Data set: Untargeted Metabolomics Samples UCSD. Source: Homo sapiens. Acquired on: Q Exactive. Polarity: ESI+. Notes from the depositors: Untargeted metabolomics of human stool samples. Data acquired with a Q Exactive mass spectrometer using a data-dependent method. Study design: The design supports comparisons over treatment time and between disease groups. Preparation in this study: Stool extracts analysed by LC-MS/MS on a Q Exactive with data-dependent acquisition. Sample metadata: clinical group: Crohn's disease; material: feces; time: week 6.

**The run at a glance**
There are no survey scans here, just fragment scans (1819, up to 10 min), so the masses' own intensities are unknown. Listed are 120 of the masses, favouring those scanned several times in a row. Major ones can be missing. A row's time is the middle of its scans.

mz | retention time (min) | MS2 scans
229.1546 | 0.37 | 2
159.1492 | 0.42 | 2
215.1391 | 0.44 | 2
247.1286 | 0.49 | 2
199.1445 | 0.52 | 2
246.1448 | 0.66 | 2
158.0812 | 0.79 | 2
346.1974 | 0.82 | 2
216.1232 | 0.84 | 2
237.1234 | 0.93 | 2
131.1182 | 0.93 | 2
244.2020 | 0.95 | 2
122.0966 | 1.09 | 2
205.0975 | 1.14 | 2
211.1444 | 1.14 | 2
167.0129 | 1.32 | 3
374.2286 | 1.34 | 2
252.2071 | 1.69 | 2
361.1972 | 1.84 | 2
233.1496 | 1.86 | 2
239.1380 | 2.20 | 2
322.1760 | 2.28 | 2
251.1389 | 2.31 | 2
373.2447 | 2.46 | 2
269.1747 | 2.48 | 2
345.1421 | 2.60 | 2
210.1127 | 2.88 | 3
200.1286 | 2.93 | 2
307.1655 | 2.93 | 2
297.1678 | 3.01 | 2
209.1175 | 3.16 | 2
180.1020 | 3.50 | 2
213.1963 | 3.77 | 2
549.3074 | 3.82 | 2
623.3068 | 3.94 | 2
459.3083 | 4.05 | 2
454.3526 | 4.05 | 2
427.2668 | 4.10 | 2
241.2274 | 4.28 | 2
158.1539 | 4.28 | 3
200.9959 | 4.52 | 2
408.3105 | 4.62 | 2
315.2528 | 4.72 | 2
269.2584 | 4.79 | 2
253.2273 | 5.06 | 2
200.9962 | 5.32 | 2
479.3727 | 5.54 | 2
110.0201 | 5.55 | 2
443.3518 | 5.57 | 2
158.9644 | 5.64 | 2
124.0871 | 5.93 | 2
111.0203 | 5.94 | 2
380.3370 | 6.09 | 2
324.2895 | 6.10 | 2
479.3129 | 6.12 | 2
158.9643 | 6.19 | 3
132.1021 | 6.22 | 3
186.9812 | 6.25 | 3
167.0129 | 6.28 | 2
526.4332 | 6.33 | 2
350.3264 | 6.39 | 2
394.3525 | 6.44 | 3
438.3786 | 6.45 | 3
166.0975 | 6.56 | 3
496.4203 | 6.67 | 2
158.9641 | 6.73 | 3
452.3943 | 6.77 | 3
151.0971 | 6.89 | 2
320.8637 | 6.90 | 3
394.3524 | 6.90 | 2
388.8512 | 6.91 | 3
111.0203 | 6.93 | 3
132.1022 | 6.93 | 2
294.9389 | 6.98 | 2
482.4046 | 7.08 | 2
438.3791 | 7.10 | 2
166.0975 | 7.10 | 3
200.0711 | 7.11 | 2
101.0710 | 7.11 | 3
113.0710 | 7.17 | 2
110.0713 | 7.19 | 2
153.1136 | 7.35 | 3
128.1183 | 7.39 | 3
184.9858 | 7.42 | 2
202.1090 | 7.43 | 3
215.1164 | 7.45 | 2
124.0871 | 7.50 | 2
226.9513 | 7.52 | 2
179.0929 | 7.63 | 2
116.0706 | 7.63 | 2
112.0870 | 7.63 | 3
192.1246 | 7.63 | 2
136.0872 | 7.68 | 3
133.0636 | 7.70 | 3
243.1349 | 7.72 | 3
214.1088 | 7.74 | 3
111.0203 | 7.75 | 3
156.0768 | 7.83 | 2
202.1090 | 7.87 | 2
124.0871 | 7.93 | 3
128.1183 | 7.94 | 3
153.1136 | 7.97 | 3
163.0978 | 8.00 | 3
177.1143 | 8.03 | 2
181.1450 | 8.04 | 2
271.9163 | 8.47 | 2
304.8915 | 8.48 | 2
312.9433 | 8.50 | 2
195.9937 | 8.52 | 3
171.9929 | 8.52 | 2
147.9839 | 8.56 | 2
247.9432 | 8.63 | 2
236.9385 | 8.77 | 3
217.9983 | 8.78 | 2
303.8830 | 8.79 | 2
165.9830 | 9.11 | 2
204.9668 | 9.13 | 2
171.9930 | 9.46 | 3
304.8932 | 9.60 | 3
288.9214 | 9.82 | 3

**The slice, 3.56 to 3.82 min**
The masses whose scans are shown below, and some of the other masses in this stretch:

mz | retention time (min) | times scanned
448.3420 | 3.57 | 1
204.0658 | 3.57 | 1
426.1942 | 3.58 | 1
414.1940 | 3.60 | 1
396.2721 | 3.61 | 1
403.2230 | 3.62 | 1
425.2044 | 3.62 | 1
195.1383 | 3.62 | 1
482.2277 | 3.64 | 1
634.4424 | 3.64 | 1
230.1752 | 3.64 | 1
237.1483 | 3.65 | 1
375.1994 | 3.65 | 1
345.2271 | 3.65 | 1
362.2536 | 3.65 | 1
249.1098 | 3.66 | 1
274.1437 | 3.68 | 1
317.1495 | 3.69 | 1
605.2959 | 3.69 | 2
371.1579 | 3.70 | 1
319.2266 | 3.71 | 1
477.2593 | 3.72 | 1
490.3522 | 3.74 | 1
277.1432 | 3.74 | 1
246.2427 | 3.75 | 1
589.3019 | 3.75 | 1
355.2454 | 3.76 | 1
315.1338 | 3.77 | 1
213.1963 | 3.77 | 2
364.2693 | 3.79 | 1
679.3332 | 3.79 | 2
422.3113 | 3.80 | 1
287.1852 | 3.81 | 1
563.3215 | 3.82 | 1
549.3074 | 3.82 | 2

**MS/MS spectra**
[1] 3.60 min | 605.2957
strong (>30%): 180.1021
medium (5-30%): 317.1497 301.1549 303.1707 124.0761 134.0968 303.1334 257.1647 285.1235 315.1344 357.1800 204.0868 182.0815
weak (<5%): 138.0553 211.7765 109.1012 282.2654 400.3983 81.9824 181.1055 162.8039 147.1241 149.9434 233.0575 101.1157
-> Ion C33H41N4O7+, likely [M+H]+ of C33H40N4O7; structure open. Likely class: Tetrapyrroles and derivatives.

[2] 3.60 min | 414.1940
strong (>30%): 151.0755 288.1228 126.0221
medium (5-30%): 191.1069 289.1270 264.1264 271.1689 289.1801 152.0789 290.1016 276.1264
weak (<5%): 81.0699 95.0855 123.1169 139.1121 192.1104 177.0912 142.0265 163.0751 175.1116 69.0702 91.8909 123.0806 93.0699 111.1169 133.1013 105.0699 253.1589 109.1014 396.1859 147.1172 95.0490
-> Ion C20H32NO6S+, likely [M+H]+ of C20H31NO6S; structure open. Likely class: Benzopyrans.
Structure candidates for C20H31NO6S [M+H]+, most likely first:
0.23 Cc1c(O)cc2c(c1C)OC(C)(CCCC(C)C(=O)NCCS(=O)(=O)O)CC2 (in silico)
0.77 other

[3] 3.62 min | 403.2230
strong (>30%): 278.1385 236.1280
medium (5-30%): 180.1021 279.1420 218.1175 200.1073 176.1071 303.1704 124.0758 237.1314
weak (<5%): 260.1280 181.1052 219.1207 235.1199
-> Ion C22H31N2O5+, likely [M+H]+ of C22H30N2O5; structure open. Likely class: Carboxylic acids and derivatives. This ion alone may not settle the call.

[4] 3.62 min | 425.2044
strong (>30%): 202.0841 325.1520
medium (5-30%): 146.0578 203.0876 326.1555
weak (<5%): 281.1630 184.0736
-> Appears at about the same time as scan 3, and together they fit one molecule, C22H30N2O5, as [M+H]+ there and [M+Na]+ here. The ion is then C22H30N2NaO5+.

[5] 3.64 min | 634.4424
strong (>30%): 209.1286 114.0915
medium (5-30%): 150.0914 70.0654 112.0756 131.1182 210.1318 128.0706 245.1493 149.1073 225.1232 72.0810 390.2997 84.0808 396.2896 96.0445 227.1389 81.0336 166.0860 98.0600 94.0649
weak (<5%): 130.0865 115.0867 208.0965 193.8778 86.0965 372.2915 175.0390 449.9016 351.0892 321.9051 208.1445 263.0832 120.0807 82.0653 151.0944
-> Tentative formulas, best first: C35H60N3O7+, score 0.23. Fragments with one fitting formula: 150.0914 C9H12NO+, 131.1182 C6H15N2O+, 114.0915 C6H12NO+, 112.0756 C6H10NO+, 70.0654 C4H8N+.

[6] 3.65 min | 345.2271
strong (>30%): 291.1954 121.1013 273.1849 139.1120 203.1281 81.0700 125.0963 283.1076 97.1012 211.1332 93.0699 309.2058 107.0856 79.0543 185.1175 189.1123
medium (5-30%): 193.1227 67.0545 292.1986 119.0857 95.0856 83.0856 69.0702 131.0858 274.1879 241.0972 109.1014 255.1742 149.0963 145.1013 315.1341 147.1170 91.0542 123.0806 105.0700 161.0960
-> Ion C18H33O6+, likely [M+H]+ of C18H32O6; structure open.
Structure candidates for C18H32O6 [M+H]+, most likely first:
0.13 delta14-9-PhytoF, CCC(O)C=CC(O)C1CC(O)C(CCCCCCCC(=O)O)O1
0.08 FA 18:2+4O, CCC(O)C1CC(O)C(C=CC(O)CCCCCCCC(=O)O)O1
0.06 delta10-13-PhytoF, CCC1OC(C(O)C=CC(O)CCCCCCCC(=O)O)CC1O
0.04 delta14-10-PhytoF, CCC(O)C=CC1OC(C(O)CCCCCCCC(=O)O)CC1O
0.69 other

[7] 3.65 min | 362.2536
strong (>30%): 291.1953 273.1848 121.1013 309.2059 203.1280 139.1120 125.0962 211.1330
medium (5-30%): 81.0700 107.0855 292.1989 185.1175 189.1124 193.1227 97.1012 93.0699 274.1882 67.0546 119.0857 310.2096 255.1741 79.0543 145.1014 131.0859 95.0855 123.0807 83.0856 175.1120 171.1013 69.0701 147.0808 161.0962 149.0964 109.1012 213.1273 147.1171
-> Appears at about the same time as scan 6, and the two masses fit one molecule, C18H32O6, as [M+H]+ there and [M+NH4]+ here. So this ion is probably C18H36NO6+.
Structure candidates for C18H32O6 [M+NH4]+, most likely first:
0.15 delta14-10-PhytoF, CCC(O)C=CC1OC(C(O)CCCCCCCC(=O)O)CC1O
0.07 delta14-9-PhytoF, CCC(O)C=CC(O)C1CC(O)C(CCCCCCCC(=O)O)O1
0.04 FA 18:2+4O, CCC(O)C1CC(O)C(C=CC(O)CCCCCCCC(=O)O)O1
0.03 9-hydroxy-10-oxooctadecanedioic acid, O=C(O)CCCCCCCC(=O)C(O)CCCCCCCC(=O)O
0.71 other

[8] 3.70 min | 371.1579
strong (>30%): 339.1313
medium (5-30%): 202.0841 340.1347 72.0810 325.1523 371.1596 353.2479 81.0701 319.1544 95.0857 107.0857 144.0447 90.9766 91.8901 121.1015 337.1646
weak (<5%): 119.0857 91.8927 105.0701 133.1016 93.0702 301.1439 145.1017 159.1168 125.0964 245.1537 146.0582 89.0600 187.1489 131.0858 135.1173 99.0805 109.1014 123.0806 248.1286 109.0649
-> Ion formula probably C18H24N2NaO5+.

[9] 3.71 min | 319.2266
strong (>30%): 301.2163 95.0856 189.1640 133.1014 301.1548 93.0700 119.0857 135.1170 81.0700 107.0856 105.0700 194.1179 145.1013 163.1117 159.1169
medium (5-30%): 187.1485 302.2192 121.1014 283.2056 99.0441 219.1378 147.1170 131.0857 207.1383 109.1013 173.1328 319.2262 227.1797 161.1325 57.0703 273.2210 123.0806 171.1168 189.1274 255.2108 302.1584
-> The ion is C20H31O3+.

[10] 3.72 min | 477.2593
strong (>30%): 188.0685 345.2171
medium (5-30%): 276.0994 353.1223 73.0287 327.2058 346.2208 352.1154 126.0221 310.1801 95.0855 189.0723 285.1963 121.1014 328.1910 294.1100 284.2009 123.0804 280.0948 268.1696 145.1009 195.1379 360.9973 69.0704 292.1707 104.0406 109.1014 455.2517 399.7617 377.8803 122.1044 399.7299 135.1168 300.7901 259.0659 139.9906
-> Ion C25H37N2O7+, likely [M+H]+ of C25H36N2O7; structure open. A better scan would help confirm this.

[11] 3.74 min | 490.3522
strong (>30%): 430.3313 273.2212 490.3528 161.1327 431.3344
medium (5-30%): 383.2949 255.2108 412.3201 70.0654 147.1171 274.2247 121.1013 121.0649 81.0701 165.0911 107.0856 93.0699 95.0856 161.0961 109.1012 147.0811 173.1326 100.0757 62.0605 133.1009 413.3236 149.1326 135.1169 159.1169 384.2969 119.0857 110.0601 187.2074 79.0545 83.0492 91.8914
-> Ion C29H48NO5+, likely [M+H]+ of C29H47NO5; structure open. Likely class: Steroids and steroid derivatives.
Structure candidates for C29H47NO5 [M+H]+, most likely first:
0.10 CC(=O)OC1CC(CO)CNC12OC1CC3C4CCC5CC(O)CCC5(C)C4CCC3(C)C1C2C (in silico)
0.90 other

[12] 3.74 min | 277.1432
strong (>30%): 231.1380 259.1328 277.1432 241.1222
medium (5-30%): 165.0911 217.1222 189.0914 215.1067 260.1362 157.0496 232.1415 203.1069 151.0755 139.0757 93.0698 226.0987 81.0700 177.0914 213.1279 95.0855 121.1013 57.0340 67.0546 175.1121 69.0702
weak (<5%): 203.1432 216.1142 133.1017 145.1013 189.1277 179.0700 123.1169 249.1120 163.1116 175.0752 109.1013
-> Ion C16H21O4+, likely [M+H]+ of C16H20O4; structure open.
Structure candidates, most likely first:
0.21 CC1=C(C)C(=O)C(CCC2(C)CCC(=O)O2)=C(C)C1=O as [M+H]+
0.16 CC(=CCC1=C(C)C(=O)C(C)=C(C)C1=O)CCC(=O)O as [M+H]+
0.07 Tocopheronic acid, CC1=C(C)C(=O)C(CCC(C)(O)CCC(=O)O)=C(C)C1=O as [M+H-H2O]+
0.56 other

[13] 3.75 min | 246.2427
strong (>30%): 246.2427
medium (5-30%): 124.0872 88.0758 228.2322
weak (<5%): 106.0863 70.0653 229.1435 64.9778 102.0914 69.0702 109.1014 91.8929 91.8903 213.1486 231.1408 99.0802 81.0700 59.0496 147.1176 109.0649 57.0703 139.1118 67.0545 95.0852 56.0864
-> The ion is C14H32NO2+.

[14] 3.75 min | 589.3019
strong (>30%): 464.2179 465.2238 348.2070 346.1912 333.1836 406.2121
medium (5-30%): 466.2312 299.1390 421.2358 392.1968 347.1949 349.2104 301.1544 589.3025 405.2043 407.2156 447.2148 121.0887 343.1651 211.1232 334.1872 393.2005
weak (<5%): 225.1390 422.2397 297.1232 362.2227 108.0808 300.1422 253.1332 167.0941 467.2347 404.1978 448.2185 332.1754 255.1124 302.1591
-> Ion C33H41N4O6+, likely [M+H]+ of C33H40N4O6; structure open. Likely class: Tetrapyrroles and derivatives.
Structure candidates for C33H40N4O6 [M+H]+, most likely first:
0.10 CC=C1C(=CC2=NC(=Cc3[nH]c(CC4NC(=O)C(CC)=C4C)c(C)c3CCC(=O)O)C(CCC(=O)O)=C2C)NC(=O)C1C (in silico)
0.90 other

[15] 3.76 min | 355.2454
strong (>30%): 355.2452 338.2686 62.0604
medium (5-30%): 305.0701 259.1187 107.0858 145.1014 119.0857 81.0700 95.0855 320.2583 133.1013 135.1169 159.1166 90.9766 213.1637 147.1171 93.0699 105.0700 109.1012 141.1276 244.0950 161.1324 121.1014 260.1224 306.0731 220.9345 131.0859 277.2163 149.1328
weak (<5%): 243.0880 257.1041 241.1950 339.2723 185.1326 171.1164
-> Fragments with one fitting formula: 145.1014 C11H13+, 119.0857 C9H11+, 107.0858 C8H11+, 81.0700 C6H9+, 62.0604 C2H8NO+.

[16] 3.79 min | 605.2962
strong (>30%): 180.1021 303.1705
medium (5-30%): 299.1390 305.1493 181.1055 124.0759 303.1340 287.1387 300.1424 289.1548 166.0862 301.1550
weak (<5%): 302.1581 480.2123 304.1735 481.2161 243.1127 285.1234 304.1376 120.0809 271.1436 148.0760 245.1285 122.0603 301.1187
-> Ion C33H41N4O7+, likely [M+H]+ of C33H40N4O7; structure open. Likely class: Tetrapyrroles and derivatives.

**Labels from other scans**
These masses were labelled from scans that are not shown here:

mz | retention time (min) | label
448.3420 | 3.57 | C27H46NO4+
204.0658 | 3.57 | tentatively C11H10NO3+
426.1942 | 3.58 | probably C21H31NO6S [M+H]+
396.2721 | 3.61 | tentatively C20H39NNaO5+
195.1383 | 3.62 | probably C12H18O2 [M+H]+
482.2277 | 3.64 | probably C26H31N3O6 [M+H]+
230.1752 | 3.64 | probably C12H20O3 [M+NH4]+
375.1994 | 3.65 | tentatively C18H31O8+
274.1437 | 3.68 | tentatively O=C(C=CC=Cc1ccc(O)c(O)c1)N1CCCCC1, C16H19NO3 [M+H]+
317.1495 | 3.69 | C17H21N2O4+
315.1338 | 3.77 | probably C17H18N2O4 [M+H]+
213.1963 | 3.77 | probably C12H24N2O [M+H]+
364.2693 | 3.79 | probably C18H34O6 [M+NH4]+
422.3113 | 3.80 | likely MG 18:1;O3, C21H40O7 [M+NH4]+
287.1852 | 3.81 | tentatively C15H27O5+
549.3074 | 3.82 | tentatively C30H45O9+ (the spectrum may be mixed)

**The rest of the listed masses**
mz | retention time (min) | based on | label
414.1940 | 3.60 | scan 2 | probably C20H31NO6S [M+H]+
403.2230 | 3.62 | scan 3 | probably C22H30N2O5 [M+H]+
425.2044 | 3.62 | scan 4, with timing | probably [M+Na]+ of the molecule that gives 403.2230 (C22H30N2O5)
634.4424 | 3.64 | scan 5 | unknown
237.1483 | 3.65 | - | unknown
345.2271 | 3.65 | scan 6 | probably C18H32O6 [M+H]+
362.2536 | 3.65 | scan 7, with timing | probably [M+NH4]+ of the molecule that gives 345.2271 (C18H32O6)
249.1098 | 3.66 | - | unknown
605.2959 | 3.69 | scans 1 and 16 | probably C33H40N4O7 [M+H]+
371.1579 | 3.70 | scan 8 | tentatively C18H24N2NaO5+
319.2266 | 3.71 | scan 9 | C20H31O3+
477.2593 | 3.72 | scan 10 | probably C25H36N2O7 [M+H]+
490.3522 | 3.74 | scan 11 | probably C29H47NO5 [M+H]+
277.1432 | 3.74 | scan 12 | probably C16H20O4 [M+H]+
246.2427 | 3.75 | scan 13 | probably C14H32NO2+
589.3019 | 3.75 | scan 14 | probably C33H40N4O6 [M+H]+
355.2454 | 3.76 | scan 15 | unknown
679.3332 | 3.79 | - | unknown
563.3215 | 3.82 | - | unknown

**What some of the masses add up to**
- At 3.62 min, 2 masses probably come from one molecule, C22H30N2O5: 403.2230 [M+H]+ and 425.2044 [M+Na]+.
- At 3.65 min, 2 masses probably come from one molecule, C18H32O6: 345.2271 [M+H]+ and 362.2536 [M+NH4]+.